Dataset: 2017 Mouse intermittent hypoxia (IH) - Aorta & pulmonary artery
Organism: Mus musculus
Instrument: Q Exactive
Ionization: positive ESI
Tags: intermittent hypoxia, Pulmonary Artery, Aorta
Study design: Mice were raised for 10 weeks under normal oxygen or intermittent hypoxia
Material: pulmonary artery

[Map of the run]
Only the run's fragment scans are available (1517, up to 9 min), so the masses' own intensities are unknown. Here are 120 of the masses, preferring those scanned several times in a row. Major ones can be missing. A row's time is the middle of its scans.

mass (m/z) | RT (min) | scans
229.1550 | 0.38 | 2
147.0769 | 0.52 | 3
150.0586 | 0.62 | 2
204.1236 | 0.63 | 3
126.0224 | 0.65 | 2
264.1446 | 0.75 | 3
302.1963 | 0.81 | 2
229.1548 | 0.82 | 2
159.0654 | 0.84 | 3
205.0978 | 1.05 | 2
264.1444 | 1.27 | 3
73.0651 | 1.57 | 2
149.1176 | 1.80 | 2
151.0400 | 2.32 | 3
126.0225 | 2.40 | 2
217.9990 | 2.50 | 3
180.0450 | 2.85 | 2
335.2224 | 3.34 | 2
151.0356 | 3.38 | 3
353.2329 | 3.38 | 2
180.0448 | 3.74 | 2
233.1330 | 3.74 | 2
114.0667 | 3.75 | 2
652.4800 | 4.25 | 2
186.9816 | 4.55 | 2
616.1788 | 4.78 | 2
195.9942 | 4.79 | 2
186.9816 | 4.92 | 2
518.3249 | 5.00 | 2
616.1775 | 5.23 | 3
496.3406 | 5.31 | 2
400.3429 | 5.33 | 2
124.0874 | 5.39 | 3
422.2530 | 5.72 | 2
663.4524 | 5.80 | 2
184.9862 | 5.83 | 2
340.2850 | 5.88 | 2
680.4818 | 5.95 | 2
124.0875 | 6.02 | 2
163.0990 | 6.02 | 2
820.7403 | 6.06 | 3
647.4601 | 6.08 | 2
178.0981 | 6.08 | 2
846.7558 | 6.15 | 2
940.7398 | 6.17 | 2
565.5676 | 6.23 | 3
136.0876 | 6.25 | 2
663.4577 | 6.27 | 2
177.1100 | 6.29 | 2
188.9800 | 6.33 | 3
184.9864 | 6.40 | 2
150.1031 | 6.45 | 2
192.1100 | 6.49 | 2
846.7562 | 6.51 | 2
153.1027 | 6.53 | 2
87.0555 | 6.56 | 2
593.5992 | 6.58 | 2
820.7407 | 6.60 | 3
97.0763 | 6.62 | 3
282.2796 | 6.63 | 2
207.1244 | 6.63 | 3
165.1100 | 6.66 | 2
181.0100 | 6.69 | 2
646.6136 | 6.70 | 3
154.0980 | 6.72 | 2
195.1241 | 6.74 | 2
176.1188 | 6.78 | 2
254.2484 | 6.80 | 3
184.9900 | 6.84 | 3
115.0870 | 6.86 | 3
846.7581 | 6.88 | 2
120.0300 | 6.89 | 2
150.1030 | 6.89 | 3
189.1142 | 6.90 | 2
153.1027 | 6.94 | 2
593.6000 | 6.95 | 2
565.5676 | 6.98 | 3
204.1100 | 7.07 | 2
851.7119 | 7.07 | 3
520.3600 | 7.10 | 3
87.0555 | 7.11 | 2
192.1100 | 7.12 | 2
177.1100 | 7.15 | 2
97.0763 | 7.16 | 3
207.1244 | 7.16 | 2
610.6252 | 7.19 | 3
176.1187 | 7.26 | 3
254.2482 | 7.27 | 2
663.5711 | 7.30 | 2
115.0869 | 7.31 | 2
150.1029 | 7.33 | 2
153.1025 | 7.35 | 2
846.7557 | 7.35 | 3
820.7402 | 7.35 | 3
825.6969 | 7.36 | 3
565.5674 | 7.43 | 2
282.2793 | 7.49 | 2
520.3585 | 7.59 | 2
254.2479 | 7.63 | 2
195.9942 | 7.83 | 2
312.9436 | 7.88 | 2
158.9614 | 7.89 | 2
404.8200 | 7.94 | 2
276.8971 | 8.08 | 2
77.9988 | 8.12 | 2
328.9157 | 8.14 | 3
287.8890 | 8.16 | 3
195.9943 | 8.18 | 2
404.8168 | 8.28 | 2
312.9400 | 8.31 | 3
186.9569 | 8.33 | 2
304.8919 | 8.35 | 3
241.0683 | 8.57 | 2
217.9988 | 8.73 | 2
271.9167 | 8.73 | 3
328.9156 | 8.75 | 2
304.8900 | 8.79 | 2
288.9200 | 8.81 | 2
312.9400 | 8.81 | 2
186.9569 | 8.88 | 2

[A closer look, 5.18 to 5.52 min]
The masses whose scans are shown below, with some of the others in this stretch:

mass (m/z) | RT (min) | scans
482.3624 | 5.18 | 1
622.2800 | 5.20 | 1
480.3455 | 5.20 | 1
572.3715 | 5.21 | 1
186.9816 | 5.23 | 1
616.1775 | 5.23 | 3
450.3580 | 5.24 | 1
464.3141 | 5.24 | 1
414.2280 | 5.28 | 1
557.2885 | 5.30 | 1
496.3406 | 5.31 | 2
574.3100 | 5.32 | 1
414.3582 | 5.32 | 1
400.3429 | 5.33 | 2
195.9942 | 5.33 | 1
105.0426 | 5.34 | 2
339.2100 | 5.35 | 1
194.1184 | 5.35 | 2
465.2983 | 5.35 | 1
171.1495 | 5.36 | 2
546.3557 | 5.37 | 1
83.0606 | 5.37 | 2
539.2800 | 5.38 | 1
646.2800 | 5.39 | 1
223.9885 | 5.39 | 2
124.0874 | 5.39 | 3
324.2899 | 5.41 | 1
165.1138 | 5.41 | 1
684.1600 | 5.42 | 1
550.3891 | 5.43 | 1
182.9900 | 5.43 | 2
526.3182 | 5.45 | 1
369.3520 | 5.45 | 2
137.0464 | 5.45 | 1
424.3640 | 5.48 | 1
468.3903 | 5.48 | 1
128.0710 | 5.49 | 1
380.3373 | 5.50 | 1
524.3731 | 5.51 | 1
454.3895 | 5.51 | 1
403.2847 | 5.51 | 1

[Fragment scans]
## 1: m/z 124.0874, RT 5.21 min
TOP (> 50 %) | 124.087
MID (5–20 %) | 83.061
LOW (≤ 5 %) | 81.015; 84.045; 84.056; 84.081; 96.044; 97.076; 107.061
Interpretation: The ion is C6H10N3+. Class: Diazines.
Peak formulas, by exact mass: 83.061 C4H7N2+ (loss of C2H3N) | 84.056 C3H6N3+ (loss of C3H4) | 84.081 C5H10N+ (loss of CN2) | 97.076 C5H9N2+ (loss of HCN) | 107.061 C6H7N2+ (loss of NH3) | 124.087 C6H10N3+ (precursor)

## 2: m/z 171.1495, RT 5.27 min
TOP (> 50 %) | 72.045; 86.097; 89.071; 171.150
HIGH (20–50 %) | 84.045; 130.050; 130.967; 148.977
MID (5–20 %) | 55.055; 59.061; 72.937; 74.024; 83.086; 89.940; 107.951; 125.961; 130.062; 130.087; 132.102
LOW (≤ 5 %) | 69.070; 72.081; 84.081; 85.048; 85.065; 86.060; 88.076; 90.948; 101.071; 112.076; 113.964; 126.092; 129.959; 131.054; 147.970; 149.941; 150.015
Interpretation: Likely formula C9H18N2O ([M+H]+, ion C9H19N2O+). A better scan would help confirm this.
Structure candidates for C9H18N2O [M+H]+, most likely first: 41% 3-Cyclohexyl-1,1-dimethylurea, CN(C)C(=O)NC1CCCCC1 | 59% none of these
Peak formulas, by exact mass: 55.055 C4H7+ | 59.061 C2H7N2+ | 72.045 C3H6NO+ (loss of C6H13N) | 83.086 C6H11+ (loss of C3H8N2O) | 84.045 C4H6NO+ (loss of C5H13N) | 86.097 C5H12N+ (loss of C4H7NO) | 89.071 C3H9N2O+ (loss of C6H10) | 112.076 C6H10NO+ (loss of C3H9N) | 171.150 C9H19N2O+ (precursor)

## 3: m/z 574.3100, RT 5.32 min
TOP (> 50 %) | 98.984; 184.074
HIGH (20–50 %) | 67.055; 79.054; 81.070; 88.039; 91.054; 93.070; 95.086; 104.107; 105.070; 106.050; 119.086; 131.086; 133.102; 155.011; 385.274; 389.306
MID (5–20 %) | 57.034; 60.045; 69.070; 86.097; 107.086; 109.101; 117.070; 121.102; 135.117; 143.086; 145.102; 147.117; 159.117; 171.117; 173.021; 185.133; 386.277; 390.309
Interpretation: Ion formula probably C26H50NNaO9P+. The call may need more than this one scan.
Peak formulas, by exact mass: 57.034 C3H5O+ | 60.045 C2H6NO+ | 67.055 C5H7+ | 69.070 C5H9+ | 79.054 C6H7+ | 81.070 C6H9+ | 86.097 C5H12N+ | 88.039 C3H6NO2+ | 91.054 C7H7+ | 93.070 C7H9+ | 95.086 C7H11+ | 104.107 C5H14NO+ | 105.070 C8H9+ | 106.050 C3H8NO3+ | 107.086 C8H11+ | 109.101 C8H13+ | 117.070 C9H9+ | 119.086 C9H11+ | 121.102 C9H13+ | 131.086 C10H11+ | 133.102 C10H13+ | 135.117 C10H15+ | 143.086 C11H11+ | 145.102 C11H13+ | 147.117 C11H15+ | 159.117 C12H15+ | 171.117 C13H15+ | 185.133 C14H17+ | 385.274 C25H37O3+ | 389.306 C25H41O3+

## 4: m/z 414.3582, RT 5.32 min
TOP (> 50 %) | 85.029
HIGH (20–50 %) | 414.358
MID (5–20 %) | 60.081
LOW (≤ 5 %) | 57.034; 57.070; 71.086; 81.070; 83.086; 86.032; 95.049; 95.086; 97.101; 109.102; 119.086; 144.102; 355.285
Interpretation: Fragments are those of a acylcarnitine. Mass fits CAR 17:0, C24H47NO4, as [M+H]+.
Peak formulas, by exact mass: 60.081 C3H10N+ | 85.029 C4H5O2+ | 355.285 C21H39O4+ (loss of C3H9N) | 414.358 C24H48NO4+ (precursor)

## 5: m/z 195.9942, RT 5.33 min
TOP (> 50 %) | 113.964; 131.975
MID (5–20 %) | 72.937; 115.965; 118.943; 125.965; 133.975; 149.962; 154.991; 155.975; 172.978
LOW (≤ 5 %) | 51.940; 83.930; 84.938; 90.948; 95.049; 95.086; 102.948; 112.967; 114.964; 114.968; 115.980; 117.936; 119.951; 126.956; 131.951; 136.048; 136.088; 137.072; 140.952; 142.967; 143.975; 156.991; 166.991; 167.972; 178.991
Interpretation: Reads as inorganic or metal-containing ion.

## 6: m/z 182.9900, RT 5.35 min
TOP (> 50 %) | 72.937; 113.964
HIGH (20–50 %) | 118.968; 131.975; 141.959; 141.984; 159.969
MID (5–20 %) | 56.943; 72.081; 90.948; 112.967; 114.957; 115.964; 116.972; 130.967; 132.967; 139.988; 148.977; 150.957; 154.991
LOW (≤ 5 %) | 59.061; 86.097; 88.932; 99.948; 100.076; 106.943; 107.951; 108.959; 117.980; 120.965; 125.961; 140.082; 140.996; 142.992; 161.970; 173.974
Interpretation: Reads as inorganic or metal-containing ion.

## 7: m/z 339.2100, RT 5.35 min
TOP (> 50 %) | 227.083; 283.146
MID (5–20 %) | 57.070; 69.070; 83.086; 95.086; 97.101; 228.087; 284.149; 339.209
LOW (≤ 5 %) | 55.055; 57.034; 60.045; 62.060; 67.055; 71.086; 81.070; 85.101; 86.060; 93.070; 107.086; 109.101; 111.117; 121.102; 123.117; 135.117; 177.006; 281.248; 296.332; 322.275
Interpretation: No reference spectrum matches. No confident formula. Low-mass fragments fit 97.101 C7H13+, 95.086 C7H11+, 83.086 C6H11+, 69.070 C5H9+, 57.070 C4H9+.

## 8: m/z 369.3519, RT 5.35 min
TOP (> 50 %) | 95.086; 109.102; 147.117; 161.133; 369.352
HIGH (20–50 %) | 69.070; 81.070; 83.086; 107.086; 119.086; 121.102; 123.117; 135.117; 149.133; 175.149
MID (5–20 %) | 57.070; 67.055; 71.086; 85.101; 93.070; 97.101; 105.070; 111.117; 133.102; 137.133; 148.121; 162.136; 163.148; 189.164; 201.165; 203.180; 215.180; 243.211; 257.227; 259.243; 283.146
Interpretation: The ion is C27H45+. Class: Steroids and steroid derivatives.
Peak formulas, by exact mass: 57.070 C4H9+ | 67.055 C5H7+ | 69.070 C5H9+ | 71.086 C5H11+ | 81.070 C6H9+ | 83.086 C6H11+ | 85.101 C6H13+ | 93.070 C7H9+ | 95.086 C7H11+ | 97.101 C7H13+ | 105.070 C8H9+ | 107.086 C8H11+ | 109.102 C8H13+ | 111.117 C8H15+ | 119.086 C9H11+ | 121.102 C9H13+ | 123.117 C9H15+ | 133.102 C10H13+ | 135.117 C10H15+ | 137.133 C10H17+ | 147.117 C11H15+ | 149.133 C11H17+ | 161.133 C12H17+ | 163.148 C12H19+ | 175.149 C13H19+ | 189.164 C14H21+ | 201.165 C15H21+ | 203.180 C15H23+ | 215.180 C16H23+ | 243.211 C18H27+ | 257.227 C19H29+ | 259.243 C19H31+ | 369.352 C27H45+ (precursor)

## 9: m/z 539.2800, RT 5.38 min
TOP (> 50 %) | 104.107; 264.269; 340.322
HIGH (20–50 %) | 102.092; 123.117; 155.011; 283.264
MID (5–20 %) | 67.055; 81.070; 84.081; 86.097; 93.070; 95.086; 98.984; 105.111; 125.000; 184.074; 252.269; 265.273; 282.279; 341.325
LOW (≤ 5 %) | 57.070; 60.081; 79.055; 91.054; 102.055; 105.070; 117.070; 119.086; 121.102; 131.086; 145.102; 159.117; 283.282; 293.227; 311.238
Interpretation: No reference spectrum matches. No confident formula. Low-mass fragments fit 123.117 C9H15+, 104.107 C5H14NO+, 102.092 C5H12NO+, 95.086 C7H11+, 93.070 C7H9+, 86.097 C5H12N+, 84.081 C5H10N+, 81.070 C6H9+, 67.055 C5H7+. Commonly read as 104.107 (choline), though other structures fit.

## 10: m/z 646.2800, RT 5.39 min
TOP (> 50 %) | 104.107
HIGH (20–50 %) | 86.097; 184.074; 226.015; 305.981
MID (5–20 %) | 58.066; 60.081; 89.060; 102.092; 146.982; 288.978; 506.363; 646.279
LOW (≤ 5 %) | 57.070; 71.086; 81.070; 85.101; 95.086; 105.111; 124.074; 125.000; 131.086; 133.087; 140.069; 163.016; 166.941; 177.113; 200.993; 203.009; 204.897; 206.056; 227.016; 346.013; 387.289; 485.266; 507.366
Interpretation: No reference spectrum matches. No confident formula. Low-mass fragments fit 104.107 C5H14NO+, 102.092 C5H12NO+, 89.060 C4H9O2+, 86.097 C5H12N+, 60.081 C3H10N+, 58.066 C3H8N+. Commonly read as 104.107 (choline), though other structures fit.

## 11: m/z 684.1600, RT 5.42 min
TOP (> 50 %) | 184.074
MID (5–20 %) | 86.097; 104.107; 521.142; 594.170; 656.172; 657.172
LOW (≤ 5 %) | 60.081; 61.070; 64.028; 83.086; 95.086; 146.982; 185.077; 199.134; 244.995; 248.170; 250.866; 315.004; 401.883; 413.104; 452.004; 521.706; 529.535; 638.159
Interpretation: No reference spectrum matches. No confident formula. Low-mass fragments fit 104.107 C5H14NO+, 86.097 C5H12N+.

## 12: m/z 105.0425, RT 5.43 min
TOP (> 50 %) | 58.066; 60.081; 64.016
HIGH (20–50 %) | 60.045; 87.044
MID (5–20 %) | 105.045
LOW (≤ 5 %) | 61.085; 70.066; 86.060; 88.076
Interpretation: The ion is C4H6N2Na+. This ion alone may not settle the call.

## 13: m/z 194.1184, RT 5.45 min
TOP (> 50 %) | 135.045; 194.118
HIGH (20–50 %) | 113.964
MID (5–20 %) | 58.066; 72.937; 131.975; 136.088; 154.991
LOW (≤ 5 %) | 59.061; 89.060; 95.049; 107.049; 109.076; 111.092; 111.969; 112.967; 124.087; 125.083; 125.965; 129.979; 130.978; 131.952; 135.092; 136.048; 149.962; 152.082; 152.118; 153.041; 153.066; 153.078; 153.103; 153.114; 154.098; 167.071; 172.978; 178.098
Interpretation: Likely formula C11H16NO2 ([M]+, ion C11H16NO2+).
Structure candidates for C11H16NO2 [M]+, most likely first: 54% (4-carboxyphenyl)methyl-trimethylazanium, C[N+](C)(C)Cc1ccc(C(=O)O)cc1 | 46% none of these
Peak formulas, by exact mass: 58.066 C3H8N+ | 107.049 C7H7O+ (loss of C4H9NO) | 135.045 C8H7O2+ (loss of C3H9N) | 194.118 C11H16NO2+ (precursor)

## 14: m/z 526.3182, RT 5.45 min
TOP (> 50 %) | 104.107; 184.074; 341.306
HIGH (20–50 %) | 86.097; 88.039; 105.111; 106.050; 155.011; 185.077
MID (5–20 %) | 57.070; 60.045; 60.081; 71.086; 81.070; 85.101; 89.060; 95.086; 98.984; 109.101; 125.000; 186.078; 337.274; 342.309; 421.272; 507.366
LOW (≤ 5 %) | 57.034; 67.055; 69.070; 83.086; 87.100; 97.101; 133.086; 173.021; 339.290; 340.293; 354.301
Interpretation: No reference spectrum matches. No confident formula. Low-mass fragments fit 109.101 C8H13+, 106.050 C3H8NO3+, 104.107 C5H14NO+, 95.086 C7H11+, 89.060 C4H9O2+, 88.039 C3H6NO2+, 86.097 C5H12N+, 85.101 C6H13+, 81.070 C6H9+, 71.086 C5H11+, 60.081 C3H10N+, 60.045 C2H6NO+, 57.070 C4H9+. Commonly read as 104.107 (choline), though other structures fit.

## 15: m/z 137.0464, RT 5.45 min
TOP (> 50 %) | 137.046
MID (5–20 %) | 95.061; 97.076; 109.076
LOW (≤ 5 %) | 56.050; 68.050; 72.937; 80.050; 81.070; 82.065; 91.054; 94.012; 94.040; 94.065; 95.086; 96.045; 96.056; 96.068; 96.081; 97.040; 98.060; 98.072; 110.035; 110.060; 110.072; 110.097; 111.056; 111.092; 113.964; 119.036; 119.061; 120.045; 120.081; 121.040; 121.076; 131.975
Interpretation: Ion formula probably C5H5N4O+.

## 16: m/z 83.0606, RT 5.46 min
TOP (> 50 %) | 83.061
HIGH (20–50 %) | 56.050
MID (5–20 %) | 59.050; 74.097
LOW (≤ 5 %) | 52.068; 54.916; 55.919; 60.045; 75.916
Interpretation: Likely formula C4H6N2 ([M+H]+, ion C4H7N2+).

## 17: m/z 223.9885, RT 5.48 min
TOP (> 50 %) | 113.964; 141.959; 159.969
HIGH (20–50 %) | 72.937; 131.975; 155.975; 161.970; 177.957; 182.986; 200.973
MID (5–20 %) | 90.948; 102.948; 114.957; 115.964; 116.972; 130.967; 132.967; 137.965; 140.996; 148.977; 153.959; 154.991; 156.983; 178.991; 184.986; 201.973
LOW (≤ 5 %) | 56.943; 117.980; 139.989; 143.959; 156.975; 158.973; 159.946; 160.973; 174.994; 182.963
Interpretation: Reads as inorganic or metal-containing ion.

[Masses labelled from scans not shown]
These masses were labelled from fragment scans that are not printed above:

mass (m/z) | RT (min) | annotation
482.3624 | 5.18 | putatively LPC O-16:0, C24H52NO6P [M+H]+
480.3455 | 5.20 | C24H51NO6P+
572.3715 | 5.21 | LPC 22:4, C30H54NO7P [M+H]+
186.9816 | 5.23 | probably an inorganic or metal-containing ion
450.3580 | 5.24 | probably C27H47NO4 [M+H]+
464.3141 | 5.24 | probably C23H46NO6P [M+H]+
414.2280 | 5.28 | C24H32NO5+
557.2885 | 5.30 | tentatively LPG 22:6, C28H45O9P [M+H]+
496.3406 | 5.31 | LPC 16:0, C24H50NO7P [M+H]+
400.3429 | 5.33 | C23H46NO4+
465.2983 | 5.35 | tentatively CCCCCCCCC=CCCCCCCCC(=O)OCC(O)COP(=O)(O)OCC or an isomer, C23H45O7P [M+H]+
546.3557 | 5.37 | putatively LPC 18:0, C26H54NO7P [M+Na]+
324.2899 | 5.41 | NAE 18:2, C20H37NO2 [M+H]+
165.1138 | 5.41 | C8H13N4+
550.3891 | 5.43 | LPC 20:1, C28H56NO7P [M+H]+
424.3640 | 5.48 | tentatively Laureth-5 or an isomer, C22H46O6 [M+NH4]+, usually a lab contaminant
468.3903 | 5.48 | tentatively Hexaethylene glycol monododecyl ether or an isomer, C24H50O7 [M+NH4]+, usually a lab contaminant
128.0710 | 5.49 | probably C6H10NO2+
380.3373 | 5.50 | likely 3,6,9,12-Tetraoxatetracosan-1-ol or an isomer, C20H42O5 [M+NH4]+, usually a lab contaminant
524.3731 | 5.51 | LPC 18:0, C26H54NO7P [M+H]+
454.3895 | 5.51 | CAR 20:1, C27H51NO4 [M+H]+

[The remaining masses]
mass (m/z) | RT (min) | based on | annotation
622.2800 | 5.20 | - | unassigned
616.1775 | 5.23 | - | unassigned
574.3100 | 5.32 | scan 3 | tentatively C26H50NNaO9P+
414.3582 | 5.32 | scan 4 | CAR 17:0, C24H47NO4 [M+H]+
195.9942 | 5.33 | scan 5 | probably an inorganic or metal-containing ion
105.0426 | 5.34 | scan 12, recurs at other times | probably C4H6N2Na+ (perhaps background, or a peak's tail)
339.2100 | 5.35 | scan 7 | unassigned
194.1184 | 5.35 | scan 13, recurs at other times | probably C11H16NO2 [M]+ (perhaps background, or a peak's tail)
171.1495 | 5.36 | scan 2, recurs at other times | probably C9H18N2O [M+H]+ (perhaps background, or a peak's tail)
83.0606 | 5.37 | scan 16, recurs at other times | probably C4H6N2 [M+H]+ (perhaps background, or a peak's tail)
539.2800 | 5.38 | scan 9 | unassigned
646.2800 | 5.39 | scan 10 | unassigned
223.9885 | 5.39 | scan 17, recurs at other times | probably an inorganic or metal-containing ion (perhaps background, or a peak's tail)
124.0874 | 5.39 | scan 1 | C6H10N3+
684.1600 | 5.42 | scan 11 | unassigned
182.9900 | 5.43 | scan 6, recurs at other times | probably an inorganic or metal-containing ion (perhaps background, or a peak's tail)
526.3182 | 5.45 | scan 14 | unassigned
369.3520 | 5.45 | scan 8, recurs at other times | C27H45+ (perhaps background, or a peak's tail)
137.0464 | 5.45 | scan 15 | tentatively C5H5N4O+
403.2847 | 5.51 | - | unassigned